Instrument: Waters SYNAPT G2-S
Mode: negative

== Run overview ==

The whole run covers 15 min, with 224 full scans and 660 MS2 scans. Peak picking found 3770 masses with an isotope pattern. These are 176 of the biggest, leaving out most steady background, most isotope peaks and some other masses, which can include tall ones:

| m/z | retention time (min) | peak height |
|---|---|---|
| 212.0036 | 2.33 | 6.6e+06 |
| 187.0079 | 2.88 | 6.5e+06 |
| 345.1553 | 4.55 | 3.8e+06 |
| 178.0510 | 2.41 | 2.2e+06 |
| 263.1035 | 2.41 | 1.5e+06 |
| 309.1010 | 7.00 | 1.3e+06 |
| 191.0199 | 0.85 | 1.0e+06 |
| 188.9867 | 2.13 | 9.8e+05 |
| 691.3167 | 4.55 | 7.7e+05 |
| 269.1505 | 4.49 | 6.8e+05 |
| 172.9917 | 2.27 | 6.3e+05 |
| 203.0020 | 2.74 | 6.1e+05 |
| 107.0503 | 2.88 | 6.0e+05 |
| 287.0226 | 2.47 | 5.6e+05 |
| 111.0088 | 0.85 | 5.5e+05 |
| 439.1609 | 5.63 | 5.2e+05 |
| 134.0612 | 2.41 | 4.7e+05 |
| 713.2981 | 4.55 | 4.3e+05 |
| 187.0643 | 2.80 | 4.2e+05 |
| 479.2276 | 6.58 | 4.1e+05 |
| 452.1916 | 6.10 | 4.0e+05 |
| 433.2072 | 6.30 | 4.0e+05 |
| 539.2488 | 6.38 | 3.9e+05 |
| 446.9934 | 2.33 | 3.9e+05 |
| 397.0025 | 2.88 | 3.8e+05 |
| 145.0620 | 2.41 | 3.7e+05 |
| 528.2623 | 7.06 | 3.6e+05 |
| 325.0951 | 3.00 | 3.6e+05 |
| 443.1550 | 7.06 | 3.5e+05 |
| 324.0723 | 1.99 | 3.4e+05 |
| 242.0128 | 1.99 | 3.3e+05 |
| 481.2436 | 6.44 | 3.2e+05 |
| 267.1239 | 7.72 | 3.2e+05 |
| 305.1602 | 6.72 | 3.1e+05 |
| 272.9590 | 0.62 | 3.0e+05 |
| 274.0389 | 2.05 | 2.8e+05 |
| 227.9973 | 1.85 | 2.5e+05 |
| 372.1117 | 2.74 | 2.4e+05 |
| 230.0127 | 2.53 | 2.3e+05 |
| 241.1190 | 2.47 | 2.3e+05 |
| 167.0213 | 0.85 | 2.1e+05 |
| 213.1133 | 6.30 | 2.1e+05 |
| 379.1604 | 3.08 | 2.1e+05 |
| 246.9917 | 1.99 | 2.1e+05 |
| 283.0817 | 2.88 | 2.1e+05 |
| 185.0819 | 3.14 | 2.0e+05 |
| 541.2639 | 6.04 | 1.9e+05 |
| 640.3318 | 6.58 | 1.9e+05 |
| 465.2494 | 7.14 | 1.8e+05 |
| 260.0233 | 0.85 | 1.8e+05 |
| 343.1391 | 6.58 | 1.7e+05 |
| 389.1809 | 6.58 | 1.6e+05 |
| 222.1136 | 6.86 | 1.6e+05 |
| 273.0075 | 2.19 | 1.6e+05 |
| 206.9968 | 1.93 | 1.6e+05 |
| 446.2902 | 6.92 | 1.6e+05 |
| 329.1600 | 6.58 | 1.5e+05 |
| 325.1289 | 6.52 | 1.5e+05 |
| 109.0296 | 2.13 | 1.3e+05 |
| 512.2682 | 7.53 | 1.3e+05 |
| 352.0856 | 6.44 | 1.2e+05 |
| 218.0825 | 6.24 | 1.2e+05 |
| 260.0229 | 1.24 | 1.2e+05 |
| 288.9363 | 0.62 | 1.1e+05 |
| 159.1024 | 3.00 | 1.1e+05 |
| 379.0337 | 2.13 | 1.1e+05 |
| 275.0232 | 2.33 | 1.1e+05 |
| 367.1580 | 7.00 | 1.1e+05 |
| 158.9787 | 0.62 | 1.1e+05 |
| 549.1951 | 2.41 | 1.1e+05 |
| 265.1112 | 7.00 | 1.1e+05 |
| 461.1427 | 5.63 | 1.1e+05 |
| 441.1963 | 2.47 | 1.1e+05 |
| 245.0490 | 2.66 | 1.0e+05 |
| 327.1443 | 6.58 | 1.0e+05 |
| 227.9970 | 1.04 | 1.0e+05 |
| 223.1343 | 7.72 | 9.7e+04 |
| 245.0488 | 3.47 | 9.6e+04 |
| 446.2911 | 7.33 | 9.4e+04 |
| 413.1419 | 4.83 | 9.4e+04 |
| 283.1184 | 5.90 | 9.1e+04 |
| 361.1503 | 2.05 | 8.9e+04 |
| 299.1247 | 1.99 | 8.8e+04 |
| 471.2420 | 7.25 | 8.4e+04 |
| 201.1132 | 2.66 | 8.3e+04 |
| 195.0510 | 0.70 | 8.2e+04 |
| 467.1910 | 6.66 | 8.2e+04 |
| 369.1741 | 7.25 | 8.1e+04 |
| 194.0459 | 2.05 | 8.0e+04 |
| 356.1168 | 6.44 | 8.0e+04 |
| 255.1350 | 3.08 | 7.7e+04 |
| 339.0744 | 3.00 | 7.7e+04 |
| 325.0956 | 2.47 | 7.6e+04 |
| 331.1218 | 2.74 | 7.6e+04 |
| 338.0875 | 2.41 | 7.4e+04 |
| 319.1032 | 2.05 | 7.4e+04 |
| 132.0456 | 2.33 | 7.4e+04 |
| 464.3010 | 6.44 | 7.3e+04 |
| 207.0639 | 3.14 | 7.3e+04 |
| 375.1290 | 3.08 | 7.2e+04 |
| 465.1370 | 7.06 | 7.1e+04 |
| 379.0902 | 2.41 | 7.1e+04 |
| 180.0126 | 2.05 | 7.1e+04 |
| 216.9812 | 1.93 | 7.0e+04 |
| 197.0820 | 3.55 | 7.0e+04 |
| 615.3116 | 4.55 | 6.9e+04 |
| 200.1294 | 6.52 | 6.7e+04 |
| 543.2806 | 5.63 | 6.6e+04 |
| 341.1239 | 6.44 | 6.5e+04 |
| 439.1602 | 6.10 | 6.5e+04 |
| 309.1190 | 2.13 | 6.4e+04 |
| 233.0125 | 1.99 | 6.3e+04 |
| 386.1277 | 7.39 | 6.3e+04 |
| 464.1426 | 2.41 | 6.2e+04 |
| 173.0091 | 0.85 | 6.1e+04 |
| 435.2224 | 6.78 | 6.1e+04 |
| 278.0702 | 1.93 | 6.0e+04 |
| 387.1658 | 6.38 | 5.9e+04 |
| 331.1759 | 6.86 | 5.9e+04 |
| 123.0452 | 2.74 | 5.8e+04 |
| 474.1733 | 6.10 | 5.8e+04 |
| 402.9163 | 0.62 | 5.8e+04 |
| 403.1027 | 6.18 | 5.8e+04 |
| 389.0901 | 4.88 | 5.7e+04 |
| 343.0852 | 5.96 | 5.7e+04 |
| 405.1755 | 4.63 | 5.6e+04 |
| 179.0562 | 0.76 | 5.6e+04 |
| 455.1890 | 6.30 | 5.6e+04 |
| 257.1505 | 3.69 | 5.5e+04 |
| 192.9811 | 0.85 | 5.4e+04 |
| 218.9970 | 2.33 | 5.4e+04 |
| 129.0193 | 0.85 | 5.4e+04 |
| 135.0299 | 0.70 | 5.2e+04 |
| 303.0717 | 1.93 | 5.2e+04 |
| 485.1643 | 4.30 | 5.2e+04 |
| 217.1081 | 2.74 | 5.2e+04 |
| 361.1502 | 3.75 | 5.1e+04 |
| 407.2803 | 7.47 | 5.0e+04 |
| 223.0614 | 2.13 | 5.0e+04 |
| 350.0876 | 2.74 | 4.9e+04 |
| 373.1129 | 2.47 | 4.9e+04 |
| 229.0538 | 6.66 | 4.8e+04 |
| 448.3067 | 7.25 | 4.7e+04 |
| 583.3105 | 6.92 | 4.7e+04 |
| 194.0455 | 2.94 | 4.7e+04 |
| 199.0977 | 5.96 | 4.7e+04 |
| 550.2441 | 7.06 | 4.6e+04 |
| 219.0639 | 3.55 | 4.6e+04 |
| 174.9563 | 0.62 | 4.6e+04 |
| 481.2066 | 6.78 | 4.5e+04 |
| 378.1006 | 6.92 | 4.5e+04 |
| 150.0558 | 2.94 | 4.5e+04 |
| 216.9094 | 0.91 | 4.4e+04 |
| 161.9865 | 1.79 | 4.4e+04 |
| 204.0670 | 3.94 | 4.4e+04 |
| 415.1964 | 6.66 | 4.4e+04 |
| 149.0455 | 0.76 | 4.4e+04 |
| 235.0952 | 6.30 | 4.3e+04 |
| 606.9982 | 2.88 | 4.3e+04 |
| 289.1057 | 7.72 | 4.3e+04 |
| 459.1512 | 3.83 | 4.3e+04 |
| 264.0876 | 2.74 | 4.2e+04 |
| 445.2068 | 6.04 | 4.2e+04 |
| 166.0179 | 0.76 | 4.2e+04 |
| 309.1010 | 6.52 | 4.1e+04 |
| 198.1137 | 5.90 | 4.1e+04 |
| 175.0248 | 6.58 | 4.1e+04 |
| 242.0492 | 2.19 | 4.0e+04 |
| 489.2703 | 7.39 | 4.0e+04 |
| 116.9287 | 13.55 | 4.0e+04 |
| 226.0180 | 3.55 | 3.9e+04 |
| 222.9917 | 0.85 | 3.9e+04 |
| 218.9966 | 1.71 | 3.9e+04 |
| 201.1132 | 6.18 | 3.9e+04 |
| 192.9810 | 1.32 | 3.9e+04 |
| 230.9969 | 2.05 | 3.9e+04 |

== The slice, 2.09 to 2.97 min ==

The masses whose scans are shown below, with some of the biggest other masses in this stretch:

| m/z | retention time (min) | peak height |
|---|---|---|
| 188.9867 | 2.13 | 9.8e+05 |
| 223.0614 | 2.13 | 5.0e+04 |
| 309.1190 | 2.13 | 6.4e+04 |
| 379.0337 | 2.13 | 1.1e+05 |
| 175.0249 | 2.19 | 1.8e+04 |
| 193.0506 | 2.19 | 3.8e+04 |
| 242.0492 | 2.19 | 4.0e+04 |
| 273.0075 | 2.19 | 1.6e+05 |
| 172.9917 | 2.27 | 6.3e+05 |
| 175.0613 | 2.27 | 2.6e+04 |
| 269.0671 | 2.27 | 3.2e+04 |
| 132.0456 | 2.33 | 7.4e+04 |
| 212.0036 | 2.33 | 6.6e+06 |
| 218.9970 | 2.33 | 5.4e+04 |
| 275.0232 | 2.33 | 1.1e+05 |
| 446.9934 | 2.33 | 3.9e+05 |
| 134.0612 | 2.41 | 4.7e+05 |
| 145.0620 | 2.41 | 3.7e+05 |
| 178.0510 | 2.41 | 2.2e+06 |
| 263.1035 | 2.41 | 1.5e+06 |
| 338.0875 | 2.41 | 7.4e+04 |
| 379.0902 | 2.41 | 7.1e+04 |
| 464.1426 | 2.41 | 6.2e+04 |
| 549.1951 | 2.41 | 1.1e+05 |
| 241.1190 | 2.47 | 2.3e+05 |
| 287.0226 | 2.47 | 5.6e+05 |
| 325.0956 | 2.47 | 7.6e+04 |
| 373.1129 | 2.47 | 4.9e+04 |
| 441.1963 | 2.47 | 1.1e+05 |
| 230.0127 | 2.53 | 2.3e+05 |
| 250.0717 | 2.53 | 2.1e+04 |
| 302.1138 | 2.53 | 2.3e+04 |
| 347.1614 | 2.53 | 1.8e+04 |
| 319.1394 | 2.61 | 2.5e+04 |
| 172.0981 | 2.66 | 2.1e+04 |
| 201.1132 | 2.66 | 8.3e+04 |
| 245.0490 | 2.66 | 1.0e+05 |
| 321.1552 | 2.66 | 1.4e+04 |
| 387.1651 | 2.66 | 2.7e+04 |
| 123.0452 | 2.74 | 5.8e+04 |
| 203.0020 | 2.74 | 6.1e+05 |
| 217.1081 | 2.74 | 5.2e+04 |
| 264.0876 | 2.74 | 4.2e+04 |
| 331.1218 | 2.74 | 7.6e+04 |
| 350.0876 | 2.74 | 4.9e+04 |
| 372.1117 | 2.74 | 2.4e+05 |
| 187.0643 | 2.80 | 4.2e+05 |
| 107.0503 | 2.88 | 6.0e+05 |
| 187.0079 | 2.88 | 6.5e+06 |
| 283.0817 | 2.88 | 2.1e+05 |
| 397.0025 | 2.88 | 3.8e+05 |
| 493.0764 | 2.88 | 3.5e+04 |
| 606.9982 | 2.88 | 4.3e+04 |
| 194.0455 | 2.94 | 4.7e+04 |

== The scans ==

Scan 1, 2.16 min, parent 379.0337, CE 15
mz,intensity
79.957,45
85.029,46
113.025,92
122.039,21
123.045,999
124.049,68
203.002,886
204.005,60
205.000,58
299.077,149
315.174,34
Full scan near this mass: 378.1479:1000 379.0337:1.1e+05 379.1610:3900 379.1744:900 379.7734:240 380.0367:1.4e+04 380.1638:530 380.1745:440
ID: Likely formula C13H16O11S ([M-H]-, ion C13H15O11S-). Class: Organooxygen compounds.
Peak formulas, by exact mass: m/z 299.077 C13H15O8- (loss of SO3); m/z 205.000 C6H5O8-; m/z 203.002 C7H7O5S-; m/z 123.045 C7H7O2-; m/z 113.025 C5H5O3-; m/z 85.029 C4H5O2-

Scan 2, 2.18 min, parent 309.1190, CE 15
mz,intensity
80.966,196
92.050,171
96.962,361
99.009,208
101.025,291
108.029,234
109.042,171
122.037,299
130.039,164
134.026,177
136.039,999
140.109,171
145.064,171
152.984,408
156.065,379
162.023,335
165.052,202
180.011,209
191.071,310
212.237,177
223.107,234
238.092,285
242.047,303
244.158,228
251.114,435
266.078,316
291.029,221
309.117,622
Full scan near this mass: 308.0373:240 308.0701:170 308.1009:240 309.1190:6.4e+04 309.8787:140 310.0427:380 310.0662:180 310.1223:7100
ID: Low-mass fragments fit 140.109 C8H14NO-, 101.025 C4H5O3-, 99.009 C4H3O3-, 92.050 C6H6N-. Ranked ion formulas (unconfirmed): C13H17N4O5-, score 0.08. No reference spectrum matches.

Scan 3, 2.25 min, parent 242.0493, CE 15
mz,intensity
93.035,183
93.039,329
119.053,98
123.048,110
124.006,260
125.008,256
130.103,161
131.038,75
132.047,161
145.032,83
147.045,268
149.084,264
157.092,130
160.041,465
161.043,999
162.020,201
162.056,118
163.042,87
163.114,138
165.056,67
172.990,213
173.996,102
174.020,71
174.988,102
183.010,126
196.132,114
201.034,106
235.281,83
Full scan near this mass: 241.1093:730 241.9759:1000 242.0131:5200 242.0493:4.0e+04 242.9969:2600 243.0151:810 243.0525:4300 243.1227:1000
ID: Tentative composition C10H12NO4S-.

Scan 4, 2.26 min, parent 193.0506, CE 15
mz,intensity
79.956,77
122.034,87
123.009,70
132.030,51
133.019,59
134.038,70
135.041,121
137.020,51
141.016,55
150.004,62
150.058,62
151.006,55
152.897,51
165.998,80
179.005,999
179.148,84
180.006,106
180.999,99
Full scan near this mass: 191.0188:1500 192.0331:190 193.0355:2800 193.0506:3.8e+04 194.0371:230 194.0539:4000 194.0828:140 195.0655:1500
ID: Likely formula C10H10O4 ([M-H]-, ion C10H9O4-). Some main peaks are unassigned, so the spectrum may be mixed.

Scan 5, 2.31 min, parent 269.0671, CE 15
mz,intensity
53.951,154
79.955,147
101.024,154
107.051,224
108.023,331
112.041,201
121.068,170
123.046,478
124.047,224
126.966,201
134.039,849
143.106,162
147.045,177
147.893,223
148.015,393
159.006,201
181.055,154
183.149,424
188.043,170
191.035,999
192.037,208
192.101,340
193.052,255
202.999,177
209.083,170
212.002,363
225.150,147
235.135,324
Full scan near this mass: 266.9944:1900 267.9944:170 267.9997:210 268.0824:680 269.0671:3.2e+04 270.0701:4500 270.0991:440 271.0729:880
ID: Tentative composition C12H13O7-. Some main peaks are unassigned, so the spectrum may be mixed.

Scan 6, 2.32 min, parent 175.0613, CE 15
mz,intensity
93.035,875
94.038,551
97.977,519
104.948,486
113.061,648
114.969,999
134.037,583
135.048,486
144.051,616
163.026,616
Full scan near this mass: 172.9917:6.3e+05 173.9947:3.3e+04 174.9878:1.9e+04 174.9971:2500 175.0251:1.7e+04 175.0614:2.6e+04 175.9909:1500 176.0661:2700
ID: Tentative composition C7H11O5-. A better scan would help confirm this. Some main peaks are unassigned, so the spectrum may be mixed. The spectrum may be mixed.

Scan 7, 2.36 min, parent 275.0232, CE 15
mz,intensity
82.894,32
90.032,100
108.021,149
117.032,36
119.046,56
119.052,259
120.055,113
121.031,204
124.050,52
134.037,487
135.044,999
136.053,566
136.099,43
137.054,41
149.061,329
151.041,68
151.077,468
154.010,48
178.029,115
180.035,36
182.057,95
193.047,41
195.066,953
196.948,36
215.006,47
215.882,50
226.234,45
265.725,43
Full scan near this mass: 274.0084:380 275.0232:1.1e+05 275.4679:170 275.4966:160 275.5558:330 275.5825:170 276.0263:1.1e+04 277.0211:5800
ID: [M-H]- of C10H12O7S; a weak lead is Dihydro-ferulic acid sulfate, COc1cc(CCC(=O)O)ccc1OS(=O)(=O)O or something close to it. Class: Phenylpropanoic acids.
Peak formulas, by exact mass: m/z 195.066 C10H11O4- (loss of SO3); m/z 151.077 C9H11O2-; m/z 151.041 C8H7O3-; m/z 149.061 C9H9O2-; m/z 135.044 C8H7O2-; m/z 121.031 C7H5O2-; m/z 119.052 C8H7O-
Possible structures for C10H12O7S [M-H]- (probability): Dihydro-ferulic acid sulfate, COc1cc(CCC(=O)O)ccc1OS(=O)(=O)O: 0.23; COc1ccc(CCC(=O)O)cc1OS(=O)(=O)O: 0.09; something else: 0.68

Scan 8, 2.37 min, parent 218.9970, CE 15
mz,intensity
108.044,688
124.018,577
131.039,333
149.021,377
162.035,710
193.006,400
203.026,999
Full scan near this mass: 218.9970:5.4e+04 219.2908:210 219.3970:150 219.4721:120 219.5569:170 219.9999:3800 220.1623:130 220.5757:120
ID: Tentative composition C7H7O6S-. A better scan would help confirm this. Some main peaks are unassigned, so the spectrum may be mixed.

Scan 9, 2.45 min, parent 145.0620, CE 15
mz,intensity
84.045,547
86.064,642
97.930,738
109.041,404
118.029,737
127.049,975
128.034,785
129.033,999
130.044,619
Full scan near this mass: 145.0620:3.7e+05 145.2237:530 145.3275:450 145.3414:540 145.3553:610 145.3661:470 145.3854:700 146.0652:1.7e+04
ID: Likely formula C5H10N2O3 ([M-H]-, ion C5H9N2O3-). Some main peaks are unassigned, so the spectrum may be mixed.

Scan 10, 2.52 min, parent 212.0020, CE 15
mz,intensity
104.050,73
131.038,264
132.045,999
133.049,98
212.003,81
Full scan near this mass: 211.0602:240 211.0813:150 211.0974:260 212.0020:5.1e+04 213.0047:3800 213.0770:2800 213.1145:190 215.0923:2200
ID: Tentatively Indoxyl sulfate, O=S(=O)(O)Oc1c[nH]c2ccccc12 (C8H7NO4S, [M-H]-).
Peak formulas, by exact mass: m/z 212.003 C8H6NO4S- precursor; m/z 132.045 C8H6NO- (loss of SO3); m/z 104.050 C7H6N-
Possible structures for C8H7NO4S [M-H]- (probability): Indoxyl sulfate, O=S(=O)(O)Oc1c[nH]c2ccccc12: 0.56; something else: 0.44

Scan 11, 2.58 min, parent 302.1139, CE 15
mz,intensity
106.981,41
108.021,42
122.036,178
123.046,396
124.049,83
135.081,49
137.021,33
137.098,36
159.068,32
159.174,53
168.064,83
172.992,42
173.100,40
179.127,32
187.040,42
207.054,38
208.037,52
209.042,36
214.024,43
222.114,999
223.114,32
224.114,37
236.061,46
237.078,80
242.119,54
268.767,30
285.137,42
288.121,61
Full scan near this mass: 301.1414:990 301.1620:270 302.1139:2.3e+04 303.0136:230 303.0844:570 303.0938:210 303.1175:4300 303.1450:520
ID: The ion is C15H16N3O4-. A better scan would help confirm this.

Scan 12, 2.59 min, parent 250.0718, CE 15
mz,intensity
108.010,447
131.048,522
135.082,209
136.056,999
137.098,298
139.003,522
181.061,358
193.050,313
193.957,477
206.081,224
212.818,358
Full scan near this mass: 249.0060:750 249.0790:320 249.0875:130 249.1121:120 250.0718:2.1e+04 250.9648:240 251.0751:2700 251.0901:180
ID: Tentative composition C12H12NO5-. A better scan would help confirm this. Some main peaks are unassigned, so the spectrum may be mixed.

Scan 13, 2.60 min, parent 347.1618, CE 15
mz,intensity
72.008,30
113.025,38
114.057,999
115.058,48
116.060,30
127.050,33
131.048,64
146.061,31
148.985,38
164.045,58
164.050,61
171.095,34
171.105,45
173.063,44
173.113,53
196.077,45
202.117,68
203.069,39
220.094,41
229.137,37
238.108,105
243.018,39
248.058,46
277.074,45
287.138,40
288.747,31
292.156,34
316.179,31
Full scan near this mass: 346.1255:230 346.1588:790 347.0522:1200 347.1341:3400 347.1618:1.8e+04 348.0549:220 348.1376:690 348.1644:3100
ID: Likely formula C18H24N2O5 ([M-H]-, ion C18H23N2O5-).
Peak formulas, by exact mass: m/z 248.058 C12H10NO5- (loss of C6H13N); m/z 238.108 C12H16NO4-; m/z 196.077 C13H10NO-; m/z 114.057 C5H8NO2-
Possible structures for C18H24N2O5 [M-H]- (probability): Enalaprilat, CC(NC(CCc1ccccc1)C(=O)O)C(=O)N1CCCC1C(=O)O: 0.32; something else: 0.68

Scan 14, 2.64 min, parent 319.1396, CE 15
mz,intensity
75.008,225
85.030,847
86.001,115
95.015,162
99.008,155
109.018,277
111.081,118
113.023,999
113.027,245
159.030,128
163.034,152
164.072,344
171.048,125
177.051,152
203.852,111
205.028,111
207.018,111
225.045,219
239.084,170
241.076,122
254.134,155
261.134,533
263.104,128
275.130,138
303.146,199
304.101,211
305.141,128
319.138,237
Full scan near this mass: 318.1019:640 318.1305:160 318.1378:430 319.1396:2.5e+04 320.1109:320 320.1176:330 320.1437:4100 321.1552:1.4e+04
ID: Tentative composition C14H23O8-.
Peak formulas, by exact mass: m/z 319.138 C14H23O8- precursor; m/z 261.134 C12H21O6- (loss of C2H2O2); m/z 159.030 C6H7O5-; m/z 113.023 C5H5O3-; m/z 111.081 C7H11O-; m/z 99.008 C4H3O3-; m/z 95.015 C5H3O2-; m/z 85.030 C4H5O2-; m/z 75.008 C2H3O3-

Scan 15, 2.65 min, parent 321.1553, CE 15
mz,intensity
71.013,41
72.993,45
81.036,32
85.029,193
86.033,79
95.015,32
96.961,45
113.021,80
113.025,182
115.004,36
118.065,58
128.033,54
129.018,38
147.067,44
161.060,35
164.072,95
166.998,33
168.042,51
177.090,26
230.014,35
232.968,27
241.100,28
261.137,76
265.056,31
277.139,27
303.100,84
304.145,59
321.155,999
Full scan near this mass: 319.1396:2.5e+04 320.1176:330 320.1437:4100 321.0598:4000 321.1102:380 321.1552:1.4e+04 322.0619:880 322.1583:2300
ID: Low-mass fragments fit 115.004 C4H3O4-, 113.025 C5H5O3-, 95.015 C5H3O2-, 72.993 C2HO3-, 71.013 C3H3O2-. No confident formula. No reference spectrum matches.

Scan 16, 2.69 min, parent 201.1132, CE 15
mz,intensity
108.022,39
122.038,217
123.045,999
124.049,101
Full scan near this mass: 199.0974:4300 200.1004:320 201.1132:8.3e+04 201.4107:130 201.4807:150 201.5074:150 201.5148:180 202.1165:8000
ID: The ion is C10H17O4-.
Peak formulas, by exact mass: m/z 123.045 C7H7O2-

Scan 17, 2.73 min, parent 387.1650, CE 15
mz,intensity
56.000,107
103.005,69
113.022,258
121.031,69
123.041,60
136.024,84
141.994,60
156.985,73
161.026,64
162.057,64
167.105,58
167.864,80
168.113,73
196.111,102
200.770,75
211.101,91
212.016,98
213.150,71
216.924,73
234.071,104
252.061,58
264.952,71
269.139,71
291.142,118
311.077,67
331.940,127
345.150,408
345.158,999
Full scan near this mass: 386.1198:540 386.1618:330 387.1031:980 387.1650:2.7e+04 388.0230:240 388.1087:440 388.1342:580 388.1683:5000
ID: Tentative composition C18H27O9-. A better scan would help confirm this.

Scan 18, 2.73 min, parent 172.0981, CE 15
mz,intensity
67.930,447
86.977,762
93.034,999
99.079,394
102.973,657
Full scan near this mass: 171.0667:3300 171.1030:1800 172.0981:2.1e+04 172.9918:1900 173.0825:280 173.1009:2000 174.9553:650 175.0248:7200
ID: Likely formula C8H15NO3 ([M-H]-, ion C8H14NO3-). Some main peaks are unassigned, so the spectrum may be mixed.

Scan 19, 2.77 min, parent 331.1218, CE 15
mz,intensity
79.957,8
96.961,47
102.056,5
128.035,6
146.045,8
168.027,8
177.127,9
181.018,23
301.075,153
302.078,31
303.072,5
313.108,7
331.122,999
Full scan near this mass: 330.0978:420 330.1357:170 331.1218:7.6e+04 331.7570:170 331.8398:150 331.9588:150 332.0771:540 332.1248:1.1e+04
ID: Tentative composition C15H23O6S-.
Peak formulas, by exact mass: m/z 331.122 C15H23O6S- precursor; m/z 301.075 C13H17O6S- (loss of C2H6); m/z 181.018 C5H9O5S-; m/z 96.961 HO4S-

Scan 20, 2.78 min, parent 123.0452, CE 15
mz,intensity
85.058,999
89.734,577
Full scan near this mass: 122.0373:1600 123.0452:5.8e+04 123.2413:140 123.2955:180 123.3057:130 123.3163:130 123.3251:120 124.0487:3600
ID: Elutes with scan 16, which has this ion among its fragments, so it may be a piece formed before the scan. Going by this scan only: The ion is C7H7O2-. May be an in-source fragment. Some main peaks are unassigned, so the spectrum may be mixed.

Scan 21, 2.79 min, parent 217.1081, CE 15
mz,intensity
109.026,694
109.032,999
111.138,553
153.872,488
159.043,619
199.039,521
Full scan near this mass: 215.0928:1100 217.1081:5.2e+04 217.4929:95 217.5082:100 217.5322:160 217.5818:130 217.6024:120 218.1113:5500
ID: Tentative composition C10H17O5-. A better scan would help confirm this. Some main peaks are unassigned, so the spectrum may be mixed.

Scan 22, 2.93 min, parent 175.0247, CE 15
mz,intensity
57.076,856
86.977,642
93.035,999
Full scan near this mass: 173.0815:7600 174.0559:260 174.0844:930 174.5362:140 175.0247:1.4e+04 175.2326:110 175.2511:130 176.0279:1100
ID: Tentative composition C6H7O6-. May be an in-source fragment. Some main peaks are unassigned, so the spectrum may be mixed.

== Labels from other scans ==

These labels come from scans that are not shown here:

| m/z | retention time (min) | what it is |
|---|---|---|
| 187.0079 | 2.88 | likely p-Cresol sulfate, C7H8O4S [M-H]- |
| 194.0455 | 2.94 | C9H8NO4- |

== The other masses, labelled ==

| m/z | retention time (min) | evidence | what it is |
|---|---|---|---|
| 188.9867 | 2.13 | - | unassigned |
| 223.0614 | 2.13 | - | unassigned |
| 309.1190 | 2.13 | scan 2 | unassigned |
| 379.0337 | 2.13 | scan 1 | probably C13H16O11S [M-H]- |
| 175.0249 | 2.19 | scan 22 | tentatively C6H7O6- (the spectrum may be mixed) |
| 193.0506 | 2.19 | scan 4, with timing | C10H9O4-, probably an in-source fragment of the molecule that gives 269.0671 (tentatively C12H13O7-) |
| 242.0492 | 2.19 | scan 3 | tentatively C10H12NO4S- |
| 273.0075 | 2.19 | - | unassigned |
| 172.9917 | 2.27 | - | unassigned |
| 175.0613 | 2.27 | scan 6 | tentatively C7H11O5- (the spectrum may be mixed) |
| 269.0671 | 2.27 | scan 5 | tentatively C12H13O7- (the spectrum may be mixed) |
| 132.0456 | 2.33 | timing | probably an in-source fragment of the molecule that gives 212.0036 (tentatively Indoxyl sulfate) |
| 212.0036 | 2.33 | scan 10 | tentatively Indoxyl sulfate, C8H7NO4S [M-H]- |
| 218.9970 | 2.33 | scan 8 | tentatively C7H7O6S- (the spectrum may be mixed) |
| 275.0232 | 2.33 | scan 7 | tentatively Dihydro-ferulic acid sulfate or an isomer, C10H12O7S [M-H]- |
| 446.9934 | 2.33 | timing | probably [2M+Na-2H]- of the molecule that gives 212.0036 (tentatively Indoxyl sulfate) |
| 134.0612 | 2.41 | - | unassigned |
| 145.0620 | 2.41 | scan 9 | probably C5H10N2O3 [M-H]- (the spectrum may be mixed) |
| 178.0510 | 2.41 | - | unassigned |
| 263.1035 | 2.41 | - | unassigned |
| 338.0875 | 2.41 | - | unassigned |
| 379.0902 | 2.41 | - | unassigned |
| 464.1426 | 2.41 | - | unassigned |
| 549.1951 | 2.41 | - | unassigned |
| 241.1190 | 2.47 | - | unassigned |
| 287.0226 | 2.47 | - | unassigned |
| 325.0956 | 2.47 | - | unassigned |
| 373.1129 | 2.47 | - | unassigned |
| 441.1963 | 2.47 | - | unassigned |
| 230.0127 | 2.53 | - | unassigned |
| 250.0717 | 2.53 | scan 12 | tentatively C12H12NO5- (the spectrum may be mixed) |
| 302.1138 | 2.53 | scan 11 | probably C15H16N3O4- |
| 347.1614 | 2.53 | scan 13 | probably C18H24N2O5 [M-H]- |
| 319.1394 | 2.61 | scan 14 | tentatively C14H23O8- |
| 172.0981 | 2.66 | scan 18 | probably C8H15NO3 [M-H]- (the spectrum may be mixed) |
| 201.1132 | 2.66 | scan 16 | C10H17O4- |
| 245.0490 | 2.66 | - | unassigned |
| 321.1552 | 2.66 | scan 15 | unassigned |
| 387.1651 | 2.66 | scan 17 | tentatively C18H27O9- |
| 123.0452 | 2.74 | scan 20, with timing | C7H7O2-, probably an in-source fragment of the molecule that gives 201.1132 (C10H17O4-) |
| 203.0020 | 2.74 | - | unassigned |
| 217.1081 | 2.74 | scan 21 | tentatively C10H17O5- (the spectrum may be mixed) |
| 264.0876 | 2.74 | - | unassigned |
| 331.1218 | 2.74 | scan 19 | tentatively C15H23O6S- |
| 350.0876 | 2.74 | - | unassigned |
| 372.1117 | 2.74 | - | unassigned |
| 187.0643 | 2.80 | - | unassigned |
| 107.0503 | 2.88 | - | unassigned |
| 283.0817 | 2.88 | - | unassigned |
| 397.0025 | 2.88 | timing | probably [2M+Na-2H]- of the molecule that gives 187.0079 (likely p-Cresol sulfate) |
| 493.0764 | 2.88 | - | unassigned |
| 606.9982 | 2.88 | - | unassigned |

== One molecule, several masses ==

- At 2.33 min, 3 masses probably come from one molecule, tentatively Indoxyl sulfate (C8H7NO4S): 212.0036 [M-H]-, 446.9934 [2M+Na-2H]- and 132.0456 fragment.
- At 2.88 min, 2 masses probably come from one molecule, likely p-Cresol sulfate (C7H8O4S): 187.0079 [M-H]- and 397.0025 [2M+Na-2H]-.